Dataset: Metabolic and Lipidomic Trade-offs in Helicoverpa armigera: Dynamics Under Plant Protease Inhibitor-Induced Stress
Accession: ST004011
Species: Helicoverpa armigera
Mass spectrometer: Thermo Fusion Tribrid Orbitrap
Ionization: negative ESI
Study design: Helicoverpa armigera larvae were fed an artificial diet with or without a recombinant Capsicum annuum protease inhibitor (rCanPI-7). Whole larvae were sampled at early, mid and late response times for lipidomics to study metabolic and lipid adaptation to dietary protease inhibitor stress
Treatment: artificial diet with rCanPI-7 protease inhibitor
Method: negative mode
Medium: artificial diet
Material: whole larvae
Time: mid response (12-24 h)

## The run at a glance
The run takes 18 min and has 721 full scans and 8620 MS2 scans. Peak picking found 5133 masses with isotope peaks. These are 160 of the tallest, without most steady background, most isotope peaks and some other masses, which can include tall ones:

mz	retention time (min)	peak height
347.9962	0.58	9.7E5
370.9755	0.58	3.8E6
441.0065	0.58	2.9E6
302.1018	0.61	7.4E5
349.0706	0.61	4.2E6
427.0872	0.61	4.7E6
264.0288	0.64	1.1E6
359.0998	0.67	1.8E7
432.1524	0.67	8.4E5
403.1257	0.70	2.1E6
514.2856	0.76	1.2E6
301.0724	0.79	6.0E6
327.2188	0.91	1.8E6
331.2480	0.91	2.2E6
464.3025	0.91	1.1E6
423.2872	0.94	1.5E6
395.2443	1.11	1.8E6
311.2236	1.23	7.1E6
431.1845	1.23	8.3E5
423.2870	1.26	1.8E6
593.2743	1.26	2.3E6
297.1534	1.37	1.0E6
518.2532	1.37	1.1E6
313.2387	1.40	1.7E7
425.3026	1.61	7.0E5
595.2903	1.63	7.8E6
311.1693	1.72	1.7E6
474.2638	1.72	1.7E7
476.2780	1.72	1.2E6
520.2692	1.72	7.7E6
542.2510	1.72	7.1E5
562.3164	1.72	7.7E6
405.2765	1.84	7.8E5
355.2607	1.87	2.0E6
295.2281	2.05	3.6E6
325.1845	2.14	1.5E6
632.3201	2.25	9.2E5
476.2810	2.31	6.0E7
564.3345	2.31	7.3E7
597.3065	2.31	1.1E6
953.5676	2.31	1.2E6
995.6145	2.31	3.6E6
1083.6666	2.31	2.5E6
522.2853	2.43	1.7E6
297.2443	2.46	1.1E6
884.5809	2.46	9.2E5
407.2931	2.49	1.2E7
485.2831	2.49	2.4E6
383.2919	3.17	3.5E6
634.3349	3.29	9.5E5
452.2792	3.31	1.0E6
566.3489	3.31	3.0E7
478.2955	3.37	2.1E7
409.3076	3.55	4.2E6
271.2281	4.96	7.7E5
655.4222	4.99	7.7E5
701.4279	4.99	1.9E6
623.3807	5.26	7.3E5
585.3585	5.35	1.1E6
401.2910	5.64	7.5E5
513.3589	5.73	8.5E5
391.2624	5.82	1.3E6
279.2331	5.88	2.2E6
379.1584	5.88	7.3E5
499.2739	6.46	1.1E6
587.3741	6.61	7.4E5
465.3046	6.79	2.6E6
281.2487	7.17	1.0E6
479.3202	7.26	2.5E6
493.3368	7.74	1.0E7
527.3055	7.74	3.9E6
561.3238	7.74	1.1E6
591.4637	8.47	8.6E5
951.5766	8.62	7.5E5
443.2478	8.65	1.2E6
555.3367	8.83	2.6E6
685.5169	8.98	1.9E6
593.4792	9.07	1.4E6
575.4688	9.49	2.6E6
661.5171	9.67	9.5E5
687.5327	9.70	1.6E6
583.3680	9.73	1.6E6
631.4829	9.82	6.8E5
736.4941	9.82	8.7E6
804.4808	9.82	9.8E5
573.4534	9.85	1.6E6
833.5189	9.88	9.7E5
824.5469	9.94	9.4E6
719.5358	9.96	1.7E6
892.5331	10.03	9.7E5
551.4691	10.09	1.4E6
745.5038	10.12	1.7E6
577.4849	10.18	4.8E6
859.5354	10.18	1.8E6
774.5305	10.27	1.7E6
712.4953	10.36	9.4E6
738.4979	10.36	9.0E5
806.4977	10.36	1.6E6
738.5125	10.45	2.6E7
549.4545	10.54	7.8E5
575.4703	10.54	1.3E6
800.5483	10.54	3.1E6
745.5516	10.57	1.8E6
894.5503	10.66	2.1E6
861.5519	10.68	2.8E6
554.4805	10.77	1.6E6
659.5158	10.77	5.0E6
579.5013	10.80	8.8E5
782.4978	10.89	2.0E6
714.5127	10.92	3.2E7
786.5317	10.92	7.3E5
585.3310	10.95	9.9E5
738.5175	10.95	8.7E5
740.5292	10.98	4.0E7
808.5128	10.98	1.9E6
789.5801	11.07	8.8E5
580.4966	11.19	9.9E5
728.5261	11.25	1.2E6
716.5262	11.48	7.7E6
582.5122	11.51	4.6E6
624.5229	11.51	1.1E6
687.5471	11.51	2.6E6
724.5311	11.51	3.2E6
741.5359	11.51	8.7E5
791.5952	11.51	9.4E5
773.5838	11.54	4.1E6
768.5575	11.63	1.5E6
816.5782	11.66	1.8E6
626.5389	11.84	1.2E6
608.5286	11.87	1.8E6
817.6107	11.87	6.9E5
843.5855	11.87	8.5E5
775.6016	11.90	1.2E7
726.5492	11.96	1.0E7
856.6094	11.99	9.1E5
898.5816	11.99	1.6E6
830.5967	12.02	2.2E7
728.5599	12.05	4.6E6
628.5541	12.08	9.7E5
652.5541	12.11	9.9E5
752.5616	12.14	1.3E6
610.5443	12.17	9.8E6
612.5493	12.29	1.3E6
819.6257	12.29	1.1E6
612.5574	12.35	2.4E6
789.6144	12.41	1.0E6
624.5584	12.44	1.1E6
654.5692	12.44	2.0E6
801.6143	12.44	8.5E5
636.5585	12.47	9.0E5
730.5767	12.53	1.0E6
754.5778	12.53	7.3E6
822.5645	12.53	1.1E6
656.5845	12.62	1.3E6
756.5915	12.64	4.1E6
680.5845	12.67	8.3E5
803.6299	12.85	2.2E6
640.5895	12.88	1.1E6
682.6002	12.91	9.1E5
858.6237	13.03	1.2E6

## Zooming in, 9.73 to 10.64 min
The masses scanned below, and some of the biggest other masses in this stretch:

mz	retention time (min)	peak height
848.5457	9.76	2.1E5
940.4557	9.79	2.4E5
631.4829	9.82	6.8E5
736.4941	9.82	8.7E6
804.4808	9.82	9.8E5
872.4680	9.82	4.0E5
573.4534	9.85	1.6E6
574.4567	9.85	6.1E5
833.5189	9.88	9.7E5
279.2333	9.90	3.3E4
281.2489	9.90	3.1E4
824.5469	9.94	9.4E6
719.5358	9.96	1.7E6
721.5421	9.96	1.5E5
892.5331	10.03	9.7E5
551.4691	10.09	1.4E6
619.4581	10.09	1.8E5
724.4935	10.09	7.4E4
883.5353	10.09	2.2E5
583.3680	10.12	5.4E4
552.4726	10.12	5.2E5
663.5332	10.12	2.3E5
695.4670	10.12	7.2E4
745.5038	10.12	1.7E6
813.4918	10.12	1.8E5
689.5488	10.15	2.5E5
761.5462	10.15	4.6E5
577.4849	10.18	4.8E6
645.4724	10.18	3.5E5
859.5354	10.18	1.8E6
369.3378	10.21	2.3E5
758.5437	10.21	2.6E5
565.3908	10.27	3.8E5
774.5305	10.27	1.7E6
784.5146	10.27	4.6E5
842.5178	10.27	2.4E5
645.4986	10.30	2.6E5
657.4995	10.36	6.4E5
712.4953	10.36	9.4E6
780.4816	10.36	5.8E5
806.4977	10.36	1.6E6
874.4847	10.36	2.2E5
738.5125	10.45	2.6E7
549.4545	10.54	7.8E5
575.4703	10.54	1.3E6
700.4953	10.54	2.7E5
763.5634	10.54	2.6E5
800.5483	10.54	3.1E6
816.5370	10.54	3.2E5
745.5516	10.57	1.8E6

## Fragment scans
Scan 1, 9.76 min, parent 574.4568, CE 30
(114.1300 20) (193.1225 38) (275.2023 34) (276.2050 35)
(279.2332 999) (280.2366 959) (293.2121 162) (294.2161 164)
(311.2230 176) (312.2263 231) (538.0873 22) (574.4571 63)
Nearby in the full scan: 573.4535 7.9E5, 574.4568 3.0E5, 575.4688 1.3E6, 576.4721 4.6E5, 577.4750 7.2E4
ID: The ion is C36H61O5-. What was isolated is the M+1 isotope of that ion.

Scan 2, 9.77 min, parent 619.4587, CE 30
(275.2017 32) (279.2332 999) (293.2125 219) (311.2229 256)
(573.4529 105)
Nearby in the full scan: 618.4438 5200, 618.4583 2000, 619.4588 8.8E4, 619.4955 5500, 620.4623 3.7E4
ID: The ion is C37H63O7-. Another ion of the same compound would help confirm this.
Peaks:
279.2332: C18H31O2-
293.2125: C18H29O3-
311.2229: C18H31O4-
573.4529: C36H61O5- (CH2O2 lost)

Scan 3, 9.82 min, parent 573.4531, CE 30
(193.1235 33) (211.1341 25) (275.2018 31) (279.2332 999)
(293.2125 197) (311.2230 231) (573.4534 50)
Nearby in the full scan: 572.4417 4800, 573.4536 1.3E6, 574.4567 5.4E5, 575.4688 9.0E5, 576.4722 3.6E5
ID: The ion is C36H61O5-. Likely class: Fatty Acyls.
Peaks:
279.2332: C18H31O2-
293.2125: C18H29O3-
311.2230: C18H31O4-
573.4534: C36H61O5- precursor

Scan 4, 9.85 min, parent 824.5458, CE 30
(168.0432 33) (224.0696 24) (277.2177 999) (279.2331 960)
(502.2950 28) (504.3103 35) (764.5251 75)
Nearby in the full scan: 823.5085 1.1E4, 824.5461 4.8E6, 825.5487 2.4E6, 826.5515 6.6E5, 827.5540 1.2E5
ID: phosphatidylcholine; PC 18:2_18:3; C44H78NO8P; [M+HCOO]-.
Peaks:
277.2177: C18H29O2-
279.2331: C18H31O2-
764.5251: C43H75NO8P- (C2H4O2 lost)

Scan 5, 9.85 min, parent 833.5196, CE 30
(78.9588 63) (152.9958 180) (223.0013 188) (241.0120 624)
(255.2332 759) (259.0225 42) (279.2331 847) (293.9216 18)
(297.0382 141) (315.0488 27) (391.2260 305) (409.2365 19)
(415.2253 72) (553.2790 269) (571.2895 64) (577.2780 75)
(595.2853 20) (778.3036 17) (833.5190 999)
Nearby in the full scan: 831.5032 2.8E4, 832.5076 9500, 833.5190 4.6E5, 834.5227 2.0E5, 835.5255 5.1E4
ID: phosphatidylinositol; PI 16:0_18:2; C43H79O13P; [M-H]-.
Peaks:
78.9588: O3P-
152.9958: C3H6O5P-
223.0013: C6H8O7P-
241.0120: C6H10O8P-
255.2332: C16H31O2-
259.0225: C6H12O9P-
279.2331: C18H31O2-
297.0382: C9H14O9P-
391.2260: C19H36O6P-
415.2253: C21H36O6P-
553.2790: C25H46O11P-
571.2895: C25H48O12P-
577.2780: C27H46O11P-
833.5190: C43H78O13P- precursor

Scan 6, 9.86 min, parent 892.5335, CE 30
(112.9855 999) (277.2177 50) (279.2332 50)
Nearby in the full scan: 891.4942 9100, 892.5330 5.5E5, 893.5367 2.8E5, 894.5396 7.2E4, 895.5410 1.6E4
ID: The ion is C46H80NNaO12P-. Another ion of the same compound would help confirm this.
Peaks:
112.9855: C2H2NaO4-
277.2177: C18H29O2-
279.2332: C18H31O2-

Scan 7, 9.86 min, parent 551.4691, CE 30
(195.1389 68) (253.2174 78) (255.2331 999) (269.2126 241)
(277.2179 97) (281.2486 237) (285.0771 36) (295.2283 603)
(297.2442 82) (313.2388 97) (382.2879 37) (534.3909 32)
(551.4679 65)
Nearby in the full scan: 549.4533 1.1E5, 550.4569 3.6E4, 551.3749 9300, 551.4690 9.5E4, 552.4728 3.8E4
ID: The ion is C34H63O5-.
Peaks:
195.1389: C12H19O2-
253.2174: C16H29O2-
255.2331: C16H31O2-
269.2126: C16H29O3-
277.2179: C18H29O2-
281.2486: C18H33O2-
295.2283: C18H31O3-
297.2442: C18H33O3-
313.2388: C18H33O4-
551.4679: C34H63O5- precursor

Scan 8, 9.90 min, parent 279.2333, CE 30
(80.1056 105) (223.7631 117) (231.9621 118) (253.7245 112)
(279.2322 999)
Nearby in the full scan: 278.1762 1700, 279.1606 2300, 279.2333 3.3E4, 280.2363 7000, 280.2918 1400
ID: Tentative composition C18H31O2-. Possibly formed in the source.

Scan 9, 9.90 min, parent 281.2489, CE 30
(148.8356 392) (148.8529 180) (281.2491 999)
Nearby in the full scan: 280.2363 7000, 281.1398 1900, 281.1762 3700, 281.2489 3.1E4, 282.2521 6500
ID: The ion is C18H33O2-. Possibly formed in the source.

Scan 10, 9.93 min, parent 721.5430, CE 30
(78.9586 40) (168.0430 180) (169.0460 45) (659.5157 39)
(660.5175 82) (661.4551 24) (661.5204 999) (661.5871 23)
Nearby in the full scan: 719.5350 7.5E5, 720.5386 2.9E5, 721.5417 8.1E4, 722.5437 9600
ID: Likely the lipid SM 32:1;O2 (C37H75N2O6P, [M+HCOO]-). What was isolated is the M+2 isotope of that ion.

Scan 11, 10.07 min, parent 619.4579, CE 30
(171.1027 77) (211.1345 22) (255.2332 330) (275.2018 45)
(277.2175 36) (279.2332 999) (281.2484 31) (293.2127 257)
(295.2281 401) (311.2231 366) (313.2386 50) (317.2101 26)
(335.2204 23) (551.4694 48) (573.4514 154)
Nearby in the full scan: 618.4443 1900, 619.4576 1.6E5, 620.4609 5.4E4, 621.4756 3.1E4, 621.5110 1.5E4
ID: Tentative composition C37H63O7-. Likely class: Fatty Acyls. Another ion of the same compound would help confirm this.
Peaks:
171.1027: C9H15O3-
255.2332: C16H31O2-
275.2018: C18H27O2-
279.2332: C18H31O2-
293.2127: C18H29O3-
295.2281: C18H31O3-
311.2231: C18H31O4-
313.2386: C18H33O4-
573.4514: C36H61O5- (CH2O2 lost)

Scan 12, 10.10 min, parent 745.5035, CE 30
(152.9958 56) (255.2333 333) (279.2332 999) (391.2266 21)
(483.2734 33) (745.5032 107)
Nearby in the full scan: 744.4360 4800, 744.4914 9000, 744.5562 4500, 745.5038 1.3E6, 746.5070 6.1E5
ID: phosphatidylglycerol (or its isomer BMP); PG 16:0_18:2; C40H75O10P; [M-H]-.
Peaks:
152.9958: C3H6O5P-
255.2333: C16H31O2-
279.2332: C18H31O2-
745.5032: C40H74O10P- precursor

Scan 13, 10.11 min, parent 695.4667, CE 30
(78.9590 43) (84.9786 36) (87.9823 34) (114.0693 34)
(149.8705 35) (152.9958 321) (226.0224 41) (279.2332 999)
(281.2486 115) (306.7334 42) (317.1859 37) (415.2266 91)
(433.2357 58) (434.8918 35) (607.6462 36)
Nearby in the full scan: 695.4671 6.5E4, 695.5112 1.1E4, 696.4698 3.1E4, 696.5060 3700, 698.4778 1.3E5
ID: [M-H]- of PA 18:2_18:2, C39H69O8P (rule-based lipid annotation). Chain lengths come from the fragments; sn-positions and double-bond positions are open.
Peaks:
78.9590: O3P-
152.9958: C3H6O5P-
279.2332: C18H31O2-
281.2486: C18H33O2-
415.2266: C21H36O6P-
433.2357: C21H38O7P-

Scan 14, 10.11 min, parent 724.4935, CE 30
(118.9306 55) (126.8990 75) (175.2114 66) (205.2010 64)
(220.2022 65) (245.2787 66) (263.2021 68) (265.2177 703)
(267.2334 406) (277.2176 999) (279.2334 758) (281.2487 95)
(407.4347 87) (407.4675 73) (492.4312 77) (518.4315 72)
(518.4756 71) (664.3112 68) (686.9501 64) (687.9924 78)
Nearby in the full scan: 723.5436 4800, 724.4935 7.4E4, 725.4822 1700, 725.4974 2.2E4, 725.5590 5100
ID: Ion C40H71NO8P-, likely [M-H]- of C40H72NO8P; structure open.
Peaks:
263.2021: C17H27O2-
265.2177: C17H29O2-
267.2334: C17H31O2-
277.2176: C18H29O2-
279.2334: C18H31O2-
281.2487: C18H33O2-
518.4756: C37H60N-

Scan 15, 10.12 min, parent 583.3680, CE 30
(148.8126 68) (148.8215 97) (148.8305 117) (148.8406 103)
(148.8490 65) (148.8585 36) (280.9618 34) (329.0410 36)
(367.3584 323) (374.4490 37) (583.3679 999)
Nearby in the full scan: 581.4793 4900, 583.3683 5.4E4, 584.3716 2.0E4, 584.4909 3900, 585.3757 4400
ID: Tentative composition C32H55O7S-. This scan alone may not settle the call.

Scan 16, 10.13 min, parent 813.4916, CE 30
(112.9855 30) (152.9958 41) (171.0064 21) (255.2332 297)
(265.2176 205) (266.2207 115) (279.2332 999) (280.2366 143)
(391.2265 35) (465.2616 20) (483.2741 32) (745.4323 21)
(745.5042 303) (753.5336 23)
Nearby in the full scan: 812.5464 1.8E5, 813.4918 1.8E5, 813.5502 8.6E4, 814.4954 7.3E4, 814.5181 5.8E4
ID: Appears at about the same time as scan 12, and together they fit one molecule, C40H75O10P, as [M-H]- there and [M-H+HCOONa]- here. The ion is then C41H75NaO12P-.
Peaks:
255.2332: C16H31O2-
265.2176: C17H29O2-
279.2332: C18H31O2-
745.5042: C40H74O10P- (CHNaO2 lost)

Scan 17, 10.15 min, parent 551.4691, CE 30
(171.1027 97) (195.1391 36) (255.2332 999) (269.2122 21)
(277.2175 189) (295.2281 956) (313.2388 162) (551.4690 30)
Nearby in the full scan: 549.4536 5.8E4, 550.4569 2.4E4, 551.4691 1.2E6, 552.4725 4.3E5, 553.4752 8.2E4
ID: The ion is C34H63O5-.
Peaks:
171.1027: C9H15O3-
255.2332: C16H31O2-
277.2175: C18H29O2-
295.2281: C18H31O3-
313.2388: C18H33O4-
551.4690: C34H63O5- precursor

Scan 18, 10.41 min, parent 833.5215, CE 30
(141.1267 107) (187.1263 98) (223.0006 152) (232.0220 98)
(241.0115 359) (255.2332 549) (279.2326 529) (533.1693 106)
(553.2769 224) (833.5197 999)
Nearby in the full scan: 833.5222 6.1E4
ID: Fragments are those of a phosphatidylinositol. Mass fits PI 16:0_18:2, C43H79O13P, as [M-H]-.
Peaks:
223.0006: C6H8O7P-
232.0220: C8H8O8-•
241.0115: C6H10O8P-
255.2332: C16H31O2-
279.2326: C18H31O2-
553.2769: C25H46O11P-
833.5197: C43H78O13P- precursor

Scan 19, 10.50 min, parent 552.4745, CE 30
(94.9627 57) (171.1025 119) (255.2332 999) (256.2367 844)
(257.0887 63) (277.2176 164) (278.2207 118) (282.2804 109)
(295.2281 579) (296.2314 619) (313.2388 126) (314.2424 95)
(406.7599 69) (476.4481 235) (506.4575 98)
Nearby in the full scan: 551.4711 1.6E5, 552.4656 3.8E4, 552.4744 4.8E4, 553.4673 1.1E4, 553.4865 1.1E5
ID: Tentative composition C34H63O5-. What was isolated is the M+1 isotope of that ion.

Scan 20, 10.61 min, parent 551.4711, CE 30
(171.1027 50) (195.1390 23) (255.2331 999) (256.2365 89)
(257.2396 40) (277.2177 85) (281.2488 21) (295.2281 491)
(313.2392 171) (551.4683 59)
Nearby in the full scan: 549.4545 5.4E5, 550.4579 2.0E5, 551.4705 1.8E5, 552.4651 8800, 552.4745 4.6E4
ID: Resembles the [M-H]- spectrum of FAHFA with 2 chains, 34:2 in total (m/z 533.4575); the precursor differs by +H2O. Ion formula C34H63O5-. Suggests water added: a hydrated form, or a less dehydrated ion of the same compound. The link is tentative.
Peaks:
195.1390: C12H19O2-
255.2331: C16H31O2-
277.2177: C18H29O2-
281.2488: C18H33O2-
295.2281: C18H31O3-
313.2392: C18H33O4-
551.4683: C34H63O5- precursor

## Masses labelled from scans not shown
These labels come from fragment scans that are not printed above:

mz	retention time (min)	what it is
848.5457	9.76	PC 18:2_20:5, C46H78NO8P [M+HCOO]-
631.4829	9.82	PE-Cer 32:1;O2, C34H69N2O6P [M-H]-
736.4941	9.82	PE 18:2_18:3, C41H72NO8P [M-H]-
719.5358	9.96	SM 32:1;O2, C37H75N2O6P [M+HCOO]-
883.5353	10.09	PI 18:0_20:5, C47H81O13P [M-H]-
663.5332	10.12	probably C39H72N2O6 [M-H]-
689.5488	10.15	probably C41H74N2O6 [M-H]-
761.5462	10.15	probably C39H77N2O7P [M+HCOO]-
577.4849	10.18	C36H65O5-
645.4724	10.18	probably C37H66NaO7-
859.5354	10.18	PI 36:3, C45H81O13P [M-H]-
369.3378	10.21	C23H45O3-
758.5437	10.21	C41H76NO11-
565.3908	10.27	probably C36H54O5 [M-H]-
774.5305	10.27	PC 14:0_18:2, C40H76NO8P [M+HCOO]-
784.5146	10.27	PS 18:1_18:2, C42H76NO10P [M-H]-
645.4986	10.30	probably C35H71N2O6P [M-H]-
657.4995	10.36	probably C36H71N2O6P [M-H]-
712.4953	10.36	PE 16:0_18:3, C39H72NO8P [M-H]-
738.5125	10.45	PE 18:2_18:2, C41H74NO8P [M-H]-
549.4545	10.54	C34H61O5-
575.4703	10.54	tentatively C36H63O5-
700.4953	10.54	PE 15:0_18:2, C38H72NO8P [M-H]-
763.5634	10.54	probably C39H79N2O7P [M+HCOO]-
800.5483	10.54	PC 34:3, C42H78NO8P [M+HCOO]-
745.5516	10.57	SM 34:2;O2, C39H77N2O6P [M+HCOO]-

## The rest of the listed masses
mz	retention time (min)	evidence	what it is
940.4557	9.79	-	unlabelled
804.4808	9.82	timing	probably [M-H+HCOONa]- of the molecule that gives 736.4941 (PE 18:2_18:3)
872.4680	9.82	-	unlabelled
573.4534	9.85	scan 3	C36H61O5-
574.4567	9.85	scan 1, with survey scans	probably an isotope peak of 573.4534
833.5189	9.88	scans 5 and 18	PI 16:0_18:2, C43H79O13P [M-H]-
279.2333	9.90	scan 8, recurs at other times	tentatively C18H31O2- (perhaps background, or a peak's tail)
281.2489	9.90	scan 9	probably C18H33O2-
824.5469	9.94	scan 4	PC 18:2_18:3, C44H78NO8P [M+HCOO]-
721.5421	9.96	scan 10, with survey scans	probably an isotope peak of 719.5358
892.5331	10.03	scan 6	probably C46H80NNaO12P-
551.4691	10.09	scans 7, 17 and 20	C34H63O5-
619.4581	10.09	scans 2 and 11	probably C37H63O7-
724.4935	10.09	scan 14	probably C40H72NO8P [M-H]-
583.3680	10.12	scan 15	tentatively C32H55O7S-
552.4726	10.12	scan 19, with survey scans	probably an isotope peak of 551.4691
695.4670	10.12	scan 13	PA 18:2_18:2, C39H69O8P [M-H]-
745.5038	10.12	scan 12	PG 16:0_18:2 or its isomer BMP, C40H75O10P [M-H]-
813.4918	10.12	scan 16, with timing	probably [M-H+HCOONa]- of the molecule that gives 745.5038 (PG 16:0_18:2 or its isomer BMP)
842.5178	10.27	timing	probably [M+HCOO+HCOONa]- of the molecule that gives 774.5305 (PC 14:0_18:2)
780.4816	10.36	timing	probably [M-H+HCOONa]- of the molecule that gives 712.4953 (PE 16:0_18:3)
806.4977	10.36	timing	probably [M-H+HCOONa]- of the molecule that gives 738.5125 (PE 18:2_18:2)
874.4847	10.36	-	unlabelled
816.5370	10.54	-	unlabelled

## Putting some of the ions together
- At 9.82 min, 2 masses probably come from one molecule, PE 18:2_18:3 (C41H72NO8P): 736.4941 [M-H]- and 804.4808 [M-H+HCOONa]-.
- At 10.12 min, 2 masses probably come from one molecule, PG 16:0_18:2 or its isomer BMP (C40H75O10P): 745.5038 [M-H]- and 813.4918 [M-H+HCOONa]-.
- At 10.27 min, 2 masses probably come from one molecule, PC 14:0_18:2 (C40H76NO8P): 774.5305 [M+HCOO]- and 842.5178 [M+HCOO+HCOONa]-.
- At 10.36 min, 2 masses probably come from one molecule, PE 16:0_18:3 (C39H72NO8P): 712.4953 [M-H]- and 780.4816 [M-H+HCOONa]-.
- At 10.45 min, 2 masses probably come from one molecule, PE 18:2_18:2 (C41H74NO8P): 738.5125 [M-H]- and 806.4977 [M-H+HCOONa]-.